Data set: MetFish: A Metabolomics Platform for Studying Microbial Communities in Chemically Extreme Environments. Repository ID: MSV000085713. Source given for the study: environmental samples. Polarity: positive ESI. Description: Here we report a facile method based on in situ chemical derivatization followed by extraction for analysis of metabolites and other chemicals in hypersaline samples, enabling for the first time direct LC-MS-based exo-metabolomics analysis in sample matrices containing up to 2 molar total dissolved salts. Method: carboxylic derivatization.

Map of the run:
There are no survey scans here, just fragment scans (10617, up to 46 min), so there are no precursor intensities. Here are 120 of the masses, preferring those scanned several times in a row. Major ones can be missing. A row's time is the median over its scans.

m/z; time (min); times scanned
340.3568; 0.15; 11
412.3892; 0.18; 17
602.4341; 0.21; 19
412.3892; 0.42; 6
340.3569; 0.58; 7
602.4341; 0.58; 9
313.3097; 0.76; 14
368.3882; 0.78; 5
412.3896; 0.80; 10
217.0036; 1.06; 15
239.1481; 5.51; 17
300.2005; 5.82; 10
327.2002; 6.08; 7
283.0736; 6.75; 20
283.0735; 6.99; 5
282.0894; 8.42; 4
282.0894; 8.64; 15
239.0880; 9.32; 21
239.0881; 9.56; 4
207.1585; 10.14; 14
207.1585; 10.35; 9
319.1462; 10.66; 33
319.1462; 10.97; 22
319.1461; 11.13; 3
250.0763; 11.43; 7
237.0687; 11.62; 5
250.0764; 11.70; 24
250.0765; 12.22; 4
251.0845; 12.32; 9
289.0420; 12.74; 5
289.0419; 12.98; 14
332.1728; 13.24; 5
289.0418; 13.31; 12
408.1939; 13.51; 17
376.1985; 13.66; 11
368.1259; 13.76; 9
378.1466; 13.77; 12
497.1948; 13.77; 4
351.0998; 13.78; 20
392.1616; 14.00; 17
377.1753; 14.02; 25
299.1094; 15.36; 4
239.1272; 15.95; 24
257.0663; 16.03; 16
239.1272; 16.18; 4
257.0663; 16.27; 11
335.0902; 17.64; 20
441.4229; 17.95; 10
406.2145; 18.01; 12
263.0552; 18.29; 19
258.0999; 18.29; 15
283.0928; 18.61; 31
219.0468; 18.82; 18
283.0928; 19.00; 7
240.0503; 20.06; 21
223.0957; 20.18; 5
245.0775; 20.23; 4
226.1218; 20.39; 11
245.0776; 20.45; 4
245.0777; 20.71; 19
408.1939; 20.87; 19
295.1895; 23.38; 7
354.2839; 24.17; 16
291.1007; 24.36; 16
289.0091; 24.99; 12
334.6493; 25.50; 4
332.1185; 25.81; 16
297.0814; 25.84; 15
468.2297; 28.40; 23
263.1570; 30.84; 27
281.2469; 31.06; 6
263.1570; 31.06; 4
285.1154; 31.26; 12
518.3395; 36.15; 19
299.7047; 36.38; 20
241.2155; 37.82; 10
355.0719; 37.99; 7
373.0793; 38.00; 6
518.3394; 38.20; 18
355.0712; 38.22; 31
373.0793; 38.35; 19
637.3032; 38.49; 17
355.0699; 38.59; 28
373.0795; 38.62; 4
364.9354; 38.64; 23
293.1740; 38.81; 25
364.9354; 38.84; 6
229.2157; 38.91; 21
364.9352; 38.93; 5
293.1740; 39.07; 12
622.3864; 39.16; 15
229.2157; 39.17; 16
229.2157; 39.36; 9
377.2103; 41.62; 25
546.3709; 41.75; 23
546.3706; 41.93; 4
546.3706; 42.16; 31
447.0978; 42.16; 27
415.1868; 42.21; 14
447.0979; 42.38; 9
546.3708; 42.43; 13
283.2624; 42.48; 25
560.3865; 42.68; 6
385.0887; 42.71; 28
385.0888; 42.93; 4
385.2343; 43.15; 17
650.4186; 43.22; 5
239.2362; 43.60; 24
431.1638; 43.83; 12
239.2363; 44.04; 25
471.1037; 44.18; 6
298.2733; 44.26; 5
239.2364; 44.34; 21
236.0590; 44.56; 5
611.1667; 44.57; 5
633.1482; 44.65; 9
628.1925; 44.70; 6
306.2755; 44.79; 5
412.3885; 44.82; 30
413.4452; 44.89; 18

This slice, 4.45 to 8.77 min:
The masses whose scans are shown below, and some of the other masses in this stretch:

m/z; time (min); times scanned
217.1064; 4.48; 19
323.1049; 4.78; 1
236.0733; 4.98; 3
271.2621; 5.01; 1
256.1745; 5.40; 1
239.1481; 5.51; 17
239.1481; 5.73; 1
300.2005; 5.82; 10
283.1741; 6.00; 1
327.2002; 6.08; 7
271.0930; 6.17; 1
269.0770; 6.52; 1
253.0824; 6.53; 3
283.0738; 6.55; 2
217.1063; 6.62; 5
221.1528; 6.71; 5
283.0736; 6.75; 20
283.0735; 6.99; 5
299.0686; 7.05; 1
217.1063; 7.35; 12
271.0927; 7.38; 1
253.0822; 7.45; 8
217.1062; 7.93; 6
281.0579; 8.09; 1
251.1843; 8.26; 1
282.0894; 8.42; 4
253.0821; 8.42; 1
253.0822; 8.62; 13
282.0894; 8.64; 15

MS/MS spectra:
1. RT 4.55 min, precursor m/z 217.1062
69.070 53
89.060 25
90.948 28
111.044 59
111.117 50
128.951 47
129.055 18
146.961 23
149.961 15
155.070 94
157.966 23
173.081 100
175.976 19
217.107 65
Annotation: Ion formula probably C10H17O5+. Confidence 0.81.
Fragment ions: m/z 217.107 precursor; m/z 173.081 C8H13O4+ (C2H4O lost); m/z 155.070 C8H11O3+ (C2H6O2 lost); m/z 129.055 C6H9O3+ (C4H8O2 lost); m/z 111.117 C8H15+; m/z 111.044 C6H7O2+; m/z 89.060 C4H9O2+; m/z 69.070 C5H9+

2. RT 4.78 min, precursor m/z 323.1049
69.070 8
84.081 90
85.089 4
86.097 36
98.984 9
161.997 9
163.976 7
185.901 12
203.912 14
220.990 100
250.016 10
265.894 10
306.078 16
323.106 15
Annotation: Ion formula probably C15H19N2O4S+. This scan alone may not settle the call. Confidence 0.68.
Fragment ions: m/z 323.106 precursor; m/z 86.097 C5H12N+; m/z 84.081 C5H10N+; m/z 69.070 C5H9+

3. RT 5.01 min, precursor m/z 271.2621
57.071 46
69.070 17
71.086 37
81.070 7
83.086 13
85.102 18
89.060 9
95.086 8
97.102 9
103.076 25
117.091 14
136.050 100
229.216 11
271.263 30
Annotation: C17H35O2+; most likely C17H34O2 as [M+H]+. No structure assigned. Confidence 0.99.
Fragment ions: m/z 271.263 precursor; m/z 117.091 C6H13O2+; m/z 103.076 C5H11O2+; m/z 97.102 C7H13+; m/z 95.086 C7H11+; m/z 85.102 C6H13+; m/z 83.086 C6H11+; m/z 81.070 C6H9+; m/z 71.086 C5H11+; m/z 69.070 C5H9+; m/z 57.071 C4H9+

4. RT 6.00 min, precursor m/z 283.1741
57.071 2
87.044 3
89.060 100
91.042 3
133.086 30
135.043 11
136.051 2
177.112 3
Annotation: [M+H]+ of Hexaethylene glycol (C12H26O7); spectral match. OCCOCCOCCOCCOCCOCCO.
Fragment ions: m/z 177.112 C8H17O4+ (*CCOCCOCCOCCO); m/z 133.086 C6H13O3+ (*CCOCCOCCO); m/z 89.060 C4H9O2+ (*CCOCCO); m/z 87.044 C4H7O2+

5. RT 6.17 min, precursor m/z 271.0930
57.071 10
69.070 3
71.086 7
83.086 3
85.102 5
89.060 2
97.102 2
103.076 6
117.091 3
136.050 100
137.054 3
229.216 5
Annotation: The ion at 136.050 would be the monomer if this is a proton-bound dimer. By mass alone: 103.076 C5H11O2+, 85.102 C6H13+, 71.086 C5H11+, 57.071 C4H9+.

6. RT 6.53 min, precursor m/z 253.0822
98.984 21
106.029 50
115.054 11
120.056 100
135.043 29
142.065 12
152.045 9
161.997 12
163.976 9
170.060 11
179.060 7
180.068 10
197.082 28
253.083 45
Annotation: C12H9N6O+; most likely C12H8N6O as [M+H]+. No structure assigned. Confidence 0.94.
Ranked candidates for C12H8N6O [M+H]+: 1-(benzotriazol-1-yloxy)benzotriazole, c1ccc2c(c1)nnn2On1nnc2ccccc21 24%; 5-(2H-benzotriazol-5-yloxy)-2H-benzotriazole, c1cc2n[nH]nc2cc1Oc1ccc2n[nH]nc2c1 5%; other 71%
Fragment ions: m/z 253.083 precursor; m/z 197.082 C11H9N4+ (CN2O lost); m/z 135.043 C6H5N3O+•; m/z 120.056 C6H6N3+; m/z 106.029 C6H4NO+

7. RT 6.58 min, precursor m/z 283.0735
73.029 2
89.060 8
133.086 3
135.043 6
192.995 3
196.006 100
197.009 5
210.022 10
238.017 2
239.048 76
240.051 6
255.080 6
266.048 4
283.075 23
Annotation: Ion formula probably C12H15N2O4S+. Confidence 0.53.
Fragment ions: m/z 283.075 precursor; m/z 255.080 C11H15N2O3S+ (CO lost); m/z 239.048 C10H11N2O3S+ (C2H4O lost); m/z 210.022 C9H8NO3S+ (C3H7NO lost); m/z 196.006 C8H6NO3S+ (C4H9NO lost); m/z 89.060 C4H9O2+

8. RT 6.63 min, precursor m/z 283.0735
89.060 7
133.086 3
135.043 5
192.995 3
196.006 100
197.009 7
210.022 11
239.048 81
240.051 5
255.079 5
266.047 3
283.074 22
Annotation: Ion formula probably C12H15N2O4S+. Confidence 0.53.
Fragment ions: m/z 283.074 precursor; m/z 255.079 C11H15N2O3S+ (CO lost); m/z 239.048 C10H11N2O3S+ (C2H4O lost); m/z 210.022 C9H8NO3S+ (C3H7NO lost); m/z 196.006 C8H6NO3S+ (C4H9NO lost); m/z 89.060 C4H9O2+

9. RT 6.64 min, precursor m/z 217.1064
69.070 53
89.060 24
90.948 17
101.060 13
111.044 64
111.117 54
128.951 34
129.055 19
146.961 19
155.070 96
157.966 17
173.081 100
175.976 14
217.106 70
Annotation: C10H17O5+; most likely C10H16O5 as [M+H]+. No structure assigned. Confidence 0.83.
Fragment ions: m/z 217.106 precursor; m/z 173.081 C8H13O4+ (C2H4O lost); m/z 155.070 C8H11O3+ (C2H6O2 lost); m/z 129.055 C6H9O3+ (C4H8O2 lost); m/z 111.117 C8H15+; m/z 111.044 C6H7O2+; m/z 101.060 C5H9O2+; m/z 89.060 C4H9O2+; m/z 69.070 C5H9+

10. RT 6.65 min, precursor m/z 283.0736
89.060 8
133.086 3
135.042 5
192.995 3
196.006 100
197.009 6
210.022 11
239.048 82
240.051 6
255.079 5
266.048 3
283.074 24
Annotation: Ion formula probably C12H15N2O4S+. Confidence 0.53.
Fragment ions: m/z 283.074 precursor; m/z 255.079 C11H15N2O3S+ (CO lost); m/z 239.048 C10H11N2O3S+ (C2H4O lost); m/z 210.022 C9H8NO3S+ (C3H7NO lost); m/z 196.006 C8H6NO3S+ (C4H9NO lost); m/z 89.060 C4H9O2+

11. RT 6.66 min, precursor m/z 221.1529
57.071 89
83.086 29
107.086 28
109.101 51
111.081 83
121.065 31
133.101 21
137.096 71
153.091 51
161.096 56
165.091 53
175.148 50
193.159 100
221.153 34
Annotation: Ion formula C14H21O2+; adduct and structure open. Confidence 1.00.
Fragment ions: m/z 221.153 precursor; m/z 193.159 C13H21O+ (CO lost); m/z 175.148 C13H19+ (CH2O2 lost); m/z 165.091 C10H13O2+ (C4H8 lost); m/z 161.096 C11H13O+ (C3H8O lost); m/z 153.091 C9H13O2+ (C5H8 lost); m/z 137.096 C9H13O+ (C5H8O lost); m/z 133.101 C10H13+ (C4H8O2 lost); m/z 121.065 C8H9O+; m/z 111.081 C7H11O+; m/z 109.101 C8H13+; m/z 107.086 C8H11+; m/z 83.086 C6H11+; m/z 57.071 C4H9+

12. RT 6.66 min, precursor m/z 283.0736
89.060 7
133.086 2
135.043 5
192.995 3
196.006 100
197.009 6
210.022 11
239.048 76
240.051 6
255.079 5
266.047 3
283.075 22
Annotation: Ion formula probably C12H15N2O4S+. Confidence 0.53.
Fragment ions: m/z 283.075 precursor; m/z 255.079 C11H15N2O3S+ (CO lost); m/z 239.048 C10H11N2O3S+ (C2H4O lost); m/z 210.022 C9H8NO3S+ (C3H7NO lost); m/z 196.006 C8H6NO3S+ (C4H9NO lost); m/z 89.060 C4H9O2+

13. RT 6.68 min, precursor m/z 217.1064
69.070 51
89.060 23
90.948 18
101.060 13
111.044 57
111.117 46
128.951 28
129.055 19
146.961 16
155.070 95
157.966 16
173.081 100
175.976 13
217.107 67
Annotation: C10H17O5+; most likely C10H16O5 as [M+H]+. No structure assigned. Confidence 0.84.
Fragment ions: m/z 217.107 precursor; m/z 173.081 C8H13O4+ (C2H4O lost); m/z 155.070 C8H11O3+ (C2H6O2 lost); m/z 129.055 C6H9O3+ (C4H8O2 lost); m/z 111.117 C8H15+; m/z 111.044 C6H7O2+; m/z 101.060 C5H9O2+; m/z 89.060 C4H9O2+; m/z 69.070 C5H9+

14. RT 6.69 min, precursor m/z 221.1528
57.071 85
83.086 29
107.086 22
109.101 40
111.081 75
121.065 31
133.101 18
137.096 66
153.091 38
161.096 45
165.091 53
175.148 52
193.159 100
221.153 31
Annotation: Ion formula C14H21O2+; adduct and structure open. Confidence 1.00.
Fragment ions: m/z 221.153 precursor; m/z 193.159 C13H21O+ (CO lost); m/z 175.148 C13H19+ (CH2O2 lost); m/z 165.091 C10H13O2+ (C4H8 lost); m/z 161.096 C11H13O+ (C3H8O lost); m/z 153.091 C9H13O2+ (C5H8 lost); m/z 137.096 C9H13O+ (C5H8O lost); m/z 133.101 C10H13+ (C4H8O2 lost); m/z 121.065 C8H9O+; m/z 111.081 C7H11O+; m/z 109.101 C8H13+; m/z 107.086 C8H11+; m/z 83.086 C6H11+; m/z 57.071 C4H9+

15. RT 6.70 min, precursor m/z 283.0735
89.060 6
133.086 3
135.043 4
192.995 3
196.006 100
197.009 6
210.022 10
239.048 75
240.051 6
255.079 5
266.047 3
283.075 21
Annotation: Ion formula probably C12H15N2O4S+. Confidence 0.53.
Fragment ions: m/z 283.075 precursor; m/z 255.079 C11H15N2O3S+ (CO lost); m/z 239.048 C10H11N2O3S+ (C2H4O lost); m/z 210.022 C9H8NO3S+ (C3H7NO lost); m/z 196.006 C8H6NO3S+ (C4H9NO lost); m/z 89.060 C4H9O2+

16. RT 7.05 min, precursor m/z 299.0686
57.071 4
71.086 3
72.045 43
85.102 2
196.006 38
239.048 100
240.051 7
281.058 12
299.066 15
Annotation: Ion formula probably C12H15N2O5S+. Confidence 0.55.
Ranked candidates for C12H14N2O5S [M+H]+: CN(C)S(=O)(=O)c1ccc2c(c1)C(CC(=O)O)NC2=O 10%; other 90%
Fragment ions: m/z 239.048 C10H11N2O3S+ (C2H4O2 lost); m/z 196.006 C8H6NO3S+; m/z 72.045 C3H6NO+; m/z 57.071 C4H9+

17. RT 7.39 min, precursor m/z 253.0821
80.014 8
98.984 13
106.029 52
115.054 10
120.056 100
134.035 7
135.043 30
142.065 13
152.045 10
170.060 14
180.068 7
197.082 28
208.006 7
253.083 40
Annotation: C12H9N6O+; most likely C12H8N6O as [M+H]+. No structure assigned. Confidence 0.96.
Ranked candidates for C12H8N6O [M+H]+: 1-(benzotriazol-1-yloxy)benzotriazole, c1ccc2c(c1)nnn2On1nnc2ccccc21 25%; 5-(2H-benzotriazol-5-yloxy)-2H-benzotriazole, c1cc2n[nH]nc2cc1Oc1ccc2n[nH]nc2c1 5%; other 70%
Fragment ions: m/z 253.083 precursor; m/z 197.082 C11H9N4+ (CN2O lost); m/z 134.035 C6H4N3O+; m/z 120.056 C6H6N3+; m/z 106.029 C6H4NO+; m/z 80.014 C4H2NO+

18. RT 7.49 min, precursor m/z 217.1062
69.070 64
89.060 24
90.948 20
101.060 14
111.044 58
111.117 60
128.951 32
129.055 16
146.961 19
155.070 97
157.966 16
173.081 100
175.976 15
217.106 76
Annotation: C10H17O5+; most likely C10H16O5 as [M+H]+. No structure assigned. Confidence 0.83.
Fragment ions: m/z 217.106 precursor; m/z 173.081 C8H13O4+ (C2H4O lost); m/z 155.070 C8H11O3+ (C2H6O2 lost); m/z 129.055 C6H9O3+ (C4H8O2 lost); m/z 111.117 C8H15+; m/z 111.044 C6H7O2+; m/z 101.060 C5H9O2+; m/z 89.060 C4H9O2+; m/z 69.070 C5H9+

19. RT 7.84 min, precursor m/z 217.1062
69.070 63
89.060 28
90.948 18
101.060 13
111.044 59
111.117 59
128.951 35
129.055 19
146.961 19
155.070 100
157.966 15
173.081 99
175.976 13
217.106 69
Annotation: C10H17O5+; most likely C10H16O5 as [M+H]+. No structure assigned. Confidence 0.84.
Fragment ions: m/z 217.106 precursor; m/z 173.081 C8H13O4+ (C2H4O lost); m/z 155.070 C8H11O3+ (C2H6O2 lost); m/z 129.055 C6H9O3+ (C4H8O2 lost); m/z 111.117 C8H15+; m/z 111.044 C6H7O2+; m/z 101.060 C5H9O2+; m/z 89.060 C4H9O2+; m/z 69.070 C5H9+

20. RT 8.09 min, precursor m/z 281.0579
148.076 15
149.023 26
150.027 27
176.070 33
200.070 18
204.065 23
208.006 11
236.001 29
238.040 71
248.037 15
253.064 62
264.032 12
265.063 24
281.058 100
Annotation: C12H13N2O4S+; most likely C12H12N2O4S as [M+H]+. No structure assigned. Confidence 0.76.
Fragment ions: m/z 281.058 precursor; m/z 264.032 C12H10NO4S+ (NH3 lost); m/z 253.064 C11H13N2O3S+ (CO lost); m/z 238.040 C10H10N2O3S+•; m/z 236.001 C10H6NO4S+ (C2H7N lost); m/z 208.006 C9H6NO3S+ (C3H7NO lost); m/z 204.065 C11H10NO3+ (CH3NOS lost); m/z 200.070 C12H10NO2+ (H3NO2S lost); m/z 176.070 C10H10NO2+; m/z 149.023 C8H5O3+; m/z 148.076 C9H10NO+

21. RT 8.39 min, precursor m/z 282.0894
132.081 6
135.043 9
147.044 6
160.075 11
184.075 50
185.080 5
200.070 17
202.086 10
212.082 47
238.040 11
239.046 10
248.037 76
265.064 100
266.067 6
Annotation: Formula C12H15N3O3S ([M+H]+), rings plus double bonds: 7. No structure assigned.
Fragment ions: m/z 265.064 C12H13N2O3S+ (NH3 lost); m/z 238.040 C10H10N2O3S+•; m/z 212.082 C12H10N3O+; m/z 202.086 C12H12NO2+ (H4N2OS lost); m/z 200.070 C12H10NO2+; m/z 160.075 C10H10NO+; m/z 147.044 C9H7O2+; m/z 132.081 C9H10N+

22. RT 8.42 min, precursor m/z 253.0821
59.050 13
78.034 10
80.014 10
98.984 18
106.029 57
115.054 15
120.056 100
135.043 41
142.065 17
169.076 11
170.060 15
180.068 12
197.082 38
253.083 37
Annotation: C12H9N6O+; most likely C12H8N6O as [M+H]+. No structure assigned. Confidence 0.96.
Ranked candidates for C12H8N6O [M+H]+: 1-(benzotriazol-1-yloxy)benzotriazole, c1ccc2c(c1)nnn2On1nnc2ccccc21 25%; 5-(2H-benzotriazol-5-yloxy)-2H-benzotriazole, c1cc2n[nH]nc2cc1Oc1ccc2n[nH]nc2c1 5%; other 70%
Fragment ions: m/z 253.083 precursor; m/z 197.082 C11H9N4+ (CN2O lost); m/z 120.056 C6H6N3+; m/z 106.029 C6H4NO+; m/z 80.014 C4H2NO+; m/z 78.034 C5H4N+

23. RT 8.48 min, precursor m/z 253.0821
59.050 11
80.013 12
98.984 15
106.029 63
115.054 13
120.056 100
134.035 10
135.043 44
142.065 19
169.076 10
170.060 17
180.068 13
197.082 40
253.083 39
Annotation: C12H9N6O+; most likely C12H8N6O as [M+H]+. No structure assigned. Confidence 0.96.
Ranked candidates for C12H8N6O [M+H]+: 1-(benzotriazol-1-yloxy)benzotriazole, c1ccc2c(c1)nnn2On1nnc2ccccc21 25%; 5-(2H-benzotriazol-5-yloxy)-2H-benzotriazole, c1cc2n[nH]nc2cc1Oc1ccc2n[nH]nc2c1 5%; other 70%
Fragment ions: m/z 253.083 precursor; m/z 197.082 C11H9N4+ (CN2O lost); m/z 134.035 C6H4N3O+; m/z 120.056 C6H6N3+; m/z 106.029 C6H4NO+; m/z 80.013 C4H2NO+

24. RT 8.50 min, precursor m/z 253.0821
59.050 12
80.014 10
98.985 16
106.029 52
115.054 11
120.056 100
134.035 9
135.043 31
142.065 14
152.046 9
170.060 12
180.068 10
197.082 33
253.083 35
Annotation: C12H9N6O+; most likely C12H8N6O as [M+H]+. No structure assigned. Confidence 0.96. Class: Benzotriazoles.
Ranked candidates for C12H8N6O [M+H]+: 1-(benzotriazol-1-yloxy)benzotriazole, c1ccc2c(c1)nnn2On1nnc2ccccc21 25%; 5-(2H-benzotriazol-5-yloxy)-2H-benzotriazole, c1cc2n[nH]nc2cc1Oc1ccc2n[nH]nc2c1 5%; other 70%
Fragment ions: m/z 253.083 precursor; m/z 197.082 C11H9N4+ (CN2O lost); m/z 135.043 C6H5N3O+•; m/z 134.035 C6H4N3O+; m/z 120.056 C6H6N3+; m/z 106.029 C6H4NO+; m/z 80.014 C4H2NO+

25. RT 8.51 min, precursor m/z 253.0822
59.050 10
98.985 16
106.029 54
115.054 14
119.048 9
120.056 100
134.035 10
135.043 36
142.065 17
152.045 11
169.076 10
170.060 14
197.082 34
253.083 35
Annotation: C12H9N6O+; most likely C12H8N6O as [M+H]+. No structure assigned. Confidence 0.96. Class: Benzotriazoles.
Ranked candidates for C12H8N6O [M+H]+: 1-(benzotriazol-1-yloxy)benzotriazole, c1ccc2c(c1)nnn2On1nnc2ccccc21 25%; 5-(2H-benzotriazol-5-yloxy)-2H-benzotriazole, c1cc2n[nH]nc2cc1Oc1ccc2n[nH]nc2c1 5%; other 70%
Fragment ions: m/z 253.083 precursor; m/z 197.082 C11H9N4+ (CN2O lost); m/z 135.043 C6H5N3O+•; m/z 134.035 C6H4N3O+; m/z 120.056 C6H6N3+; m/z 106.029 C6H4NO+

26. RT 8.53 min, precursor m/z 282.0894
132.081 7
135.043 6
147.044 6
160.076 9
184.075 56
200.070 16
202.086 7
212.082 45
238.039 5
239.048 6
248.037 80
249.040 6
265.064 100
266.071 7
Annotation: C12H16N3O3S+ fits the precursor's mass; [M+H]+ of C12H15N3O3S. Structure not assigned.
Fragment ions: m/z 265.064 C12H13N2O3S+ (NH3 lost); m/z 212.082 C12H10N3O+; m/z 202.086 C12H12NO2+ (H4N2OS lost); m/z 200.070 C12H10NO2+; m/z 160.076 C10H10NO+; m/z 147.044 C9H7O2+; m/z 132.081 C9H10N+

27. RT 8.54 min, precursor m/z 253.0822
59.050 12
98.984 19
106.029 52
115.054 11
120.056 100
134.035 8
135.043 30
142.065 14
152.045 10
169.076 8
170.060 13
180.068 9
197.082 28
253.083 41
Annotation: C12H9N6O+; most likely C12H8N6O as [M+H]+. No structure assigned. Confidence 0.95.
Ranked candidates for C12H8N6O [M+H]+: 1-(benzotriazol-1-yloxy)benzotriazole, c1ccc2c(c1)nnn2On1nnc2ccccc21 25%; 5-(2H-benzotriazol-5-yloxy)-2H-benzotriazole, c1cc2n[nH]nc2cc1Oc1ccc2n[nH]nc2c1 5%; other 70%
Fragment ions: m/z 253.083 precursor; m/z 197.082 C11H9N4+ (CN2O lost); m/z 134.035 C6H4N3O+; m/z 120.056 C6H6N3+; m/z 106.029 C6H4NO+

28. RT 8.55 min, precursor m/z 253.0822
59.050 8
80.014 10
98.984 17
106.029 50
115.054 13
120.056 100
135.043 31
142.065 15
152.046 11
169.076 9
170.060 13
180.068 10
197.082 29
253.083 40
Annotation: C12H9N6O+; most likely C12H8N6O as [M+H]+. No structure assigned. Confidence 0.96.
Ranked candidates for C12H8N6O [M+H]+: 1-(benzotriazol-1-yloxy)benzotriazole, c1ccc2c(c1)nnn2On1nnc2ccccc21 25%; 5-(2H-benzotriazol-5-yloxy)-2H-benzotriazole, c1cc2n[nH]nc2cc1Oc1ccc2n[nH]nc2c1 5%; other 70%
Fragment ions: m/z 253.083 precursor; m/z 197.082 C11H9N4+ (CN2O lost); m/z 135.043 C6H5N3O+•; m/z 120.056 C6H6N3+; m/z 106.029 C6H4NO+; m/z 80.014 C4H2NO+

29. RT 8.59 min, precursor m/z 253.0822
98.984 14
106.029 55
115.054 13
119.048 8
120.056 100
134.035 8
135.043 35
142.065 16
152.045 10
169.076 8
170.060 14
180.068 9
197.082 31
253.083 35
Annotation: C12H9N6O+; most likely C12H8N6O as [M+H]+. No structure assigned. Confidence 0.96.
Ranked candidates for C12H8N6O [M+H]+: 1-(benzotriazol-1-yloxy)benzotriazole, c1ccc2c(c1)nnn2On1nnc2ccccc21 25%; 5-(2H-benzotriazol-5-yloxy)-2H-benzotriazole, c1cc2n[nH]nc2cc1Oc1ccc2n[nH]nc2c1 5%; other 70%
Fragment ions: m/z 253.083 precursor; m/z 197.082 C11H9N4+ (CN2O lost); m/z 134.035 C6H4N3O+; m/z 120.056 C6H6N3+; m/z 106.029 C6H4NO+

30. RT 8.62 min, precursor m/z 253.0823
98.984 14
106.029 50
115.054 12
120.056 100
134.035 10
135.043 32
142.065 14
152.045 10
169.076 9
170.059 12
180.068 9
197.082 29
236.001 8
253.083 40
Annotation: C12H9N6O+; most likely C12H8N6O as [M+H]+. No structure assigned. Confidence 0.96.
Ranked candidates for C12H8N6O [M+H]+: 1-(benzotriazol-1-yloxy)benzotriazole, c1ccc2c(c1)nnn2On1nnc2ccccc21 25%; 5-(2H-benzotriazol-5-yloxy)-2H-benzotriazole, c1cc2n[nH]nc2cc1Oc1ccc2n[nH]nc2c1 5%; other 70%
Fragment ions: m/z 253.083 precursor; m/z 197.082 C11H9N4+ (CN2O lost); m/z 135.043 C6H5N3O+•; m/z 134.035 C6H4N3O+; m/z 120.056 C6H6N3+; m/z 106.029 C6H4NO+

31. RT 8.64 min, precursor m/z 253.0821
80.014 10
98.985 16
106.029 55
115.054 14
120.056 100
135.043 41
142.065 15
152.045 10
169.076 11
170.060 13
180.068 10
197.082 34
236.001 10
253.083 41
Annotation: C12H9N6O+; most likely C12H8N6O as [M+H]+. No structure assigned. Confidence 0.96. Class: Benzotriazoles.
Ranked candidates for C12H8N6O [M+H]+: 1-(benzotriazol-1-yloxy)benzotriazole, c1ccc2c(c1)nnn2On1nnc2ccccc21 25%; 5-(2H-benzotriazol-5-yloxy)-2H-benzotriazole, c1cc2n[nH]nc2cc1Oc1ccc2n[nH]nc2c1 5%; other 70%
Fragment ions: m/z 253.083 precursor; m/z 197.082 C11H9N4+ (CN2O lost); m/z 120.056 C6H6N3+; m/z 106.029 C6H4NO+; m/z 80.014 C4H2NO+

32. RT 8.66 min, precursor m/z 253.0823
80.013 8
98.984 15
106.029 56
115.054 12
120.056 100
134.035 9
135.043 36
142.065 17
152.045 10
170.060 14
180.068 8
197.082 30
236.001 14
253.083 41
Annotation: C12H9N6O+; most likely C12H8N6O as [M+H]+. No structure assigned. Confidence 0.96. Class: Benzotriazoles.
Ranked candidates for C12H8N6O [M+H]+: 1-(benzotriazol-1-yloxy)benzotriazole, c1ccc2c(c1)nnn2On1nnc2ccccc21 25%; 5-(2H-benzotriazol-5-yloxy)-2H-benzotriazole, c1cc2n[nH]nc2cc1Oc1ccc2n[nH]nc2c1 5%; other 70%
Fragment ions: m/z 253.083 precursor; m/z 197.082 C11H9N4+ (CN2O lost); m/z 134.035 C6H4N3O+; m/z 120.056 C6H6N3+; m/z 106.029 C6H4NO+; m/z 80.013 C4H2NO+

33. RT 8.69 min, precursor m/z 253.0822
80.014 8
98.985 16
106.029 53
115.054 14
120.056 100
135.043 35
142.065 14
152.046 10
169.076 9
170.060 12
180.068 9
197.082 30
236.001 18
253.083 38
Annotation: C12H9N6O+; most likely C12H8N6O as [M+H]+. No structure assigned. Confidence 0.96. Class: Benzotriazoles.
Ranked candidates for C12H8N6O [M+H]+: 1-(benzotriazol-1-yloxy)benzotriazole, c1ccc2c(c1)nnn2On1nnc2ccccc21 25%; 5-(2H-benzotriazol-5-yloxy)-2H-benzotriazole, c1cc2n[nH]nc2cc1Oc1ccc2n[nH]nc2c1 5%; other 70%
Fragment ions: m/z 253.083 precursor; m/z 197.082 C11H9N4+ (CN2O lost); m/z 135.043 C6H5N3O+•; m/z 120.056 C6H6N3+; m/z 106.029 C6H4NO+; m/z 80.014 C4H2NO+

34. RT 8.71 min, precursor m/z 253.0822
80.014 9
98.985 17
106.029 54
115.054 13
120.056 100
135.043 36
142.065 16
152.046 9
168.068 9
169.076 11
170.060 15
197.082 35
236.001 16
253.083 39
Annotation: C12H9N6O+; most likely C12H8N6O as [M+H]+. No structure assigned. Confidence 0.96.
Ranked candidates for C12H8N6O [M+H]+: 1-(benzotriazol-1-yloxy)benzotriazole, c1ccc2c(c1)nnn2On1nnc2ccccc21 25%; 5-(2H-benzotriazol-5-yloxy)-2H-benzotriazole, c1cc2n[nH]nc2cc1Oc1ccc2n[nH]nc2c1 5%; other 70%
Fragment ions: m/z 253.083 precursor; m/z 197.082 C11H9N4+ (CN2O lost); m/z 135.043 C6H5N3O+•; m/z 120.056 C6H6N3+; m/z 106.029 C6H4NO+; m/z 80.014 C4H2NO+

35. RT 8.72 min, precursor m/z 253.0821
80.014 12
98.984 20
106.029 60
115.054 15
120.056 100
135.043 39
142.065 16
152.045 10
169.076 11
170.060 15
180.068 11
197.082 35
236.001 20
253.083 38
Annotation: C12H9N6O+; most likely C12H8N6O as [M+H]+. No structure assigned. Confidence 0.96. Class: Benzotriazoles.
Ranked candidates for C12H8N6O [M+H]+: 1-(benzotriazol-1-yloxy)benzotriazole, c1ccc2c(c1)nnn2On1nnc2ccccc21 25%; 5-(2H-benzotriazol-5-yloxy)-2H-benzotriazole, c1cc2n[nH]nc2cc1Oc1ccc2n[nH]nc2c1 5%; other 70%
Fragment ions: m/z 253.083 precursor; m/z 197.082 C11H9N4+ (CN2O lost); m/z 135.043 C6H5N3O+•; m/z 120.056 C6H6N3+; m/z 106.029 C6H4NO+; m/z 80.014 C4H2NO+

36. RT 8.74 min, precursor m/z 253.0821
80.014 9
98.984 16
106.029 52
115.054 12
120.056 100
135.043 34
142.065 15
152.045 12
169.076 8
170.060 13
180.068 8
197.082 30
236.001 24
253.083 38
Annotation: C12H9N6O+; most likely C12H8N6O as [M+H]+. No structure assigned. Confidence 0.95.
Ranked candidates for C12H8N6O [M+H]+: 1-(benzotriazol-1-yloxy)benzotriazole, c1ccc2c(c1)nnn2On1nnc2ccccc21 25%; 5-(2H-benzotriazol-5-yloxy)-2H-benzotriazole, c1cc2n[nH]nc2cc1Oc1ccc2n[nH]nc2c1 5%; other 70%
Fragment ions: m/z 253.083 precursor; m/z 197.082 C11H9N4+ (CN2O lost); m/z 120.056 C6H6N3+; m/z 106.029 C6H4NO+; m/z 80.014 C4H2NO+

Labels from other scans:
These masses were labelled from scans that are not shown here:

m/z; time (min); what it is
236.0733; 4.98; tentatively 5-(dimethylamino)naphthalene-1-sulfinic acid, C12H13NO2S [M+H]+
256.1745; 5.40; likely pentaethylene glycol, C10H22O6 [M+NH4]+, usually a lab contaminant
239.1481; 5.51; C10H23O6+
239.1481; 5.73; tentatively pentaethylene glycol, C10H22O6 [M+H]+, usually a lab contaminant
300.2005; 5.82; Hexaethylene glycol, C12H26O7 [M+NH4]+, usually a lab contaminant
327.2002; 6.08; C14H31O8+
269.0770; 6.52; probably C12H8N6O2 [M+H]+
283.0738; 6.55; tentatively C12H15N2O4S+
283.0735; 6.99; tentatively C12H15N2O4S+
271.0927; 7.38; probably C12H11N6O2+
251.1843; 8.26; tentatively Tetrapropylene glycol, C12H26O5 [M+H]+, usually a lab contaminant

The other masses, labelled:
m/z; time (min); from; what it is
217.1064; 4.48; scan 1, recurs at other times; tentatively C10H17O5+ (perhaps background, or a peak's tail)
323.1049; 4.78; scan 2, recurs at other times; tentatively C15H19N2O4S+ (perhaps background, or a peak's tail)
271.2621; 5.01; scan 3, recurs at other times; probably C17H34O2 [M+H]+ (perhaps background, or a peak's tail)
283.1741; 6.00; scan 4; putatively Hexaethylene glycol, C12H26O7 [M+H]+, usually a lab contaminant
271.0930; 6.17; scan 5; unknown
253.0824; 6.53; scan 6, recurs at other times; probably C12H8N6O [M+H]+ (perhaps background, or a peak's tail)
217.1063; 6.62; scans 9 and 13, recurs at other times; probably C10H16O5 [M+H]+ (perhaps background, or a peak's tail)
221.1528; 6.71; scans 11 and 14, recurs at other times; C14H21O2+ (perhaps background, or a peak's tail)
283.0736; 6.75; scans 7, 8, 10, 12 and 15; tentatively C12H15N2O4S+
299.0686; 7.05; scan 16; tentatively C12H15N2O5S+
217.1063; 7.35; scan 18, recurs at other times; probably C10H16O5 [M+H]+ (perhaps background, or a peak's tail)
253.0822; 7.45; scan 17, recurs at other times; probably C12H8N6O [M+H]+ (perhaps background, or a peak's tail)
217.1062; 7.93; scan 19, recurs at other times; probably C10H16O5 [M+H]+ (perhaps background, or a peak's tail)
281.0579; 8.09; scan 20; probably C12H12N2O4S [M+H]+
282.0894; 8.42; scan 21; probably C12H15N3O3S [M+H]+
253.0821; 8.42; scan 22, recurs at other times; probably C12H8N6O [M+H]+ (perhaps background, or a peak's tail)
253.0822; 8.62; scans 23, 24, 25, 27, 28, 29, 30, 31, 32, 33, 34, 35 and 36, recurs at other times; probably C12H8N6O [M+H]+ (perhaps background, or a peak's tail)
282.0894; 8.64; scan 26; probably C12H15N3O3S [M+H]+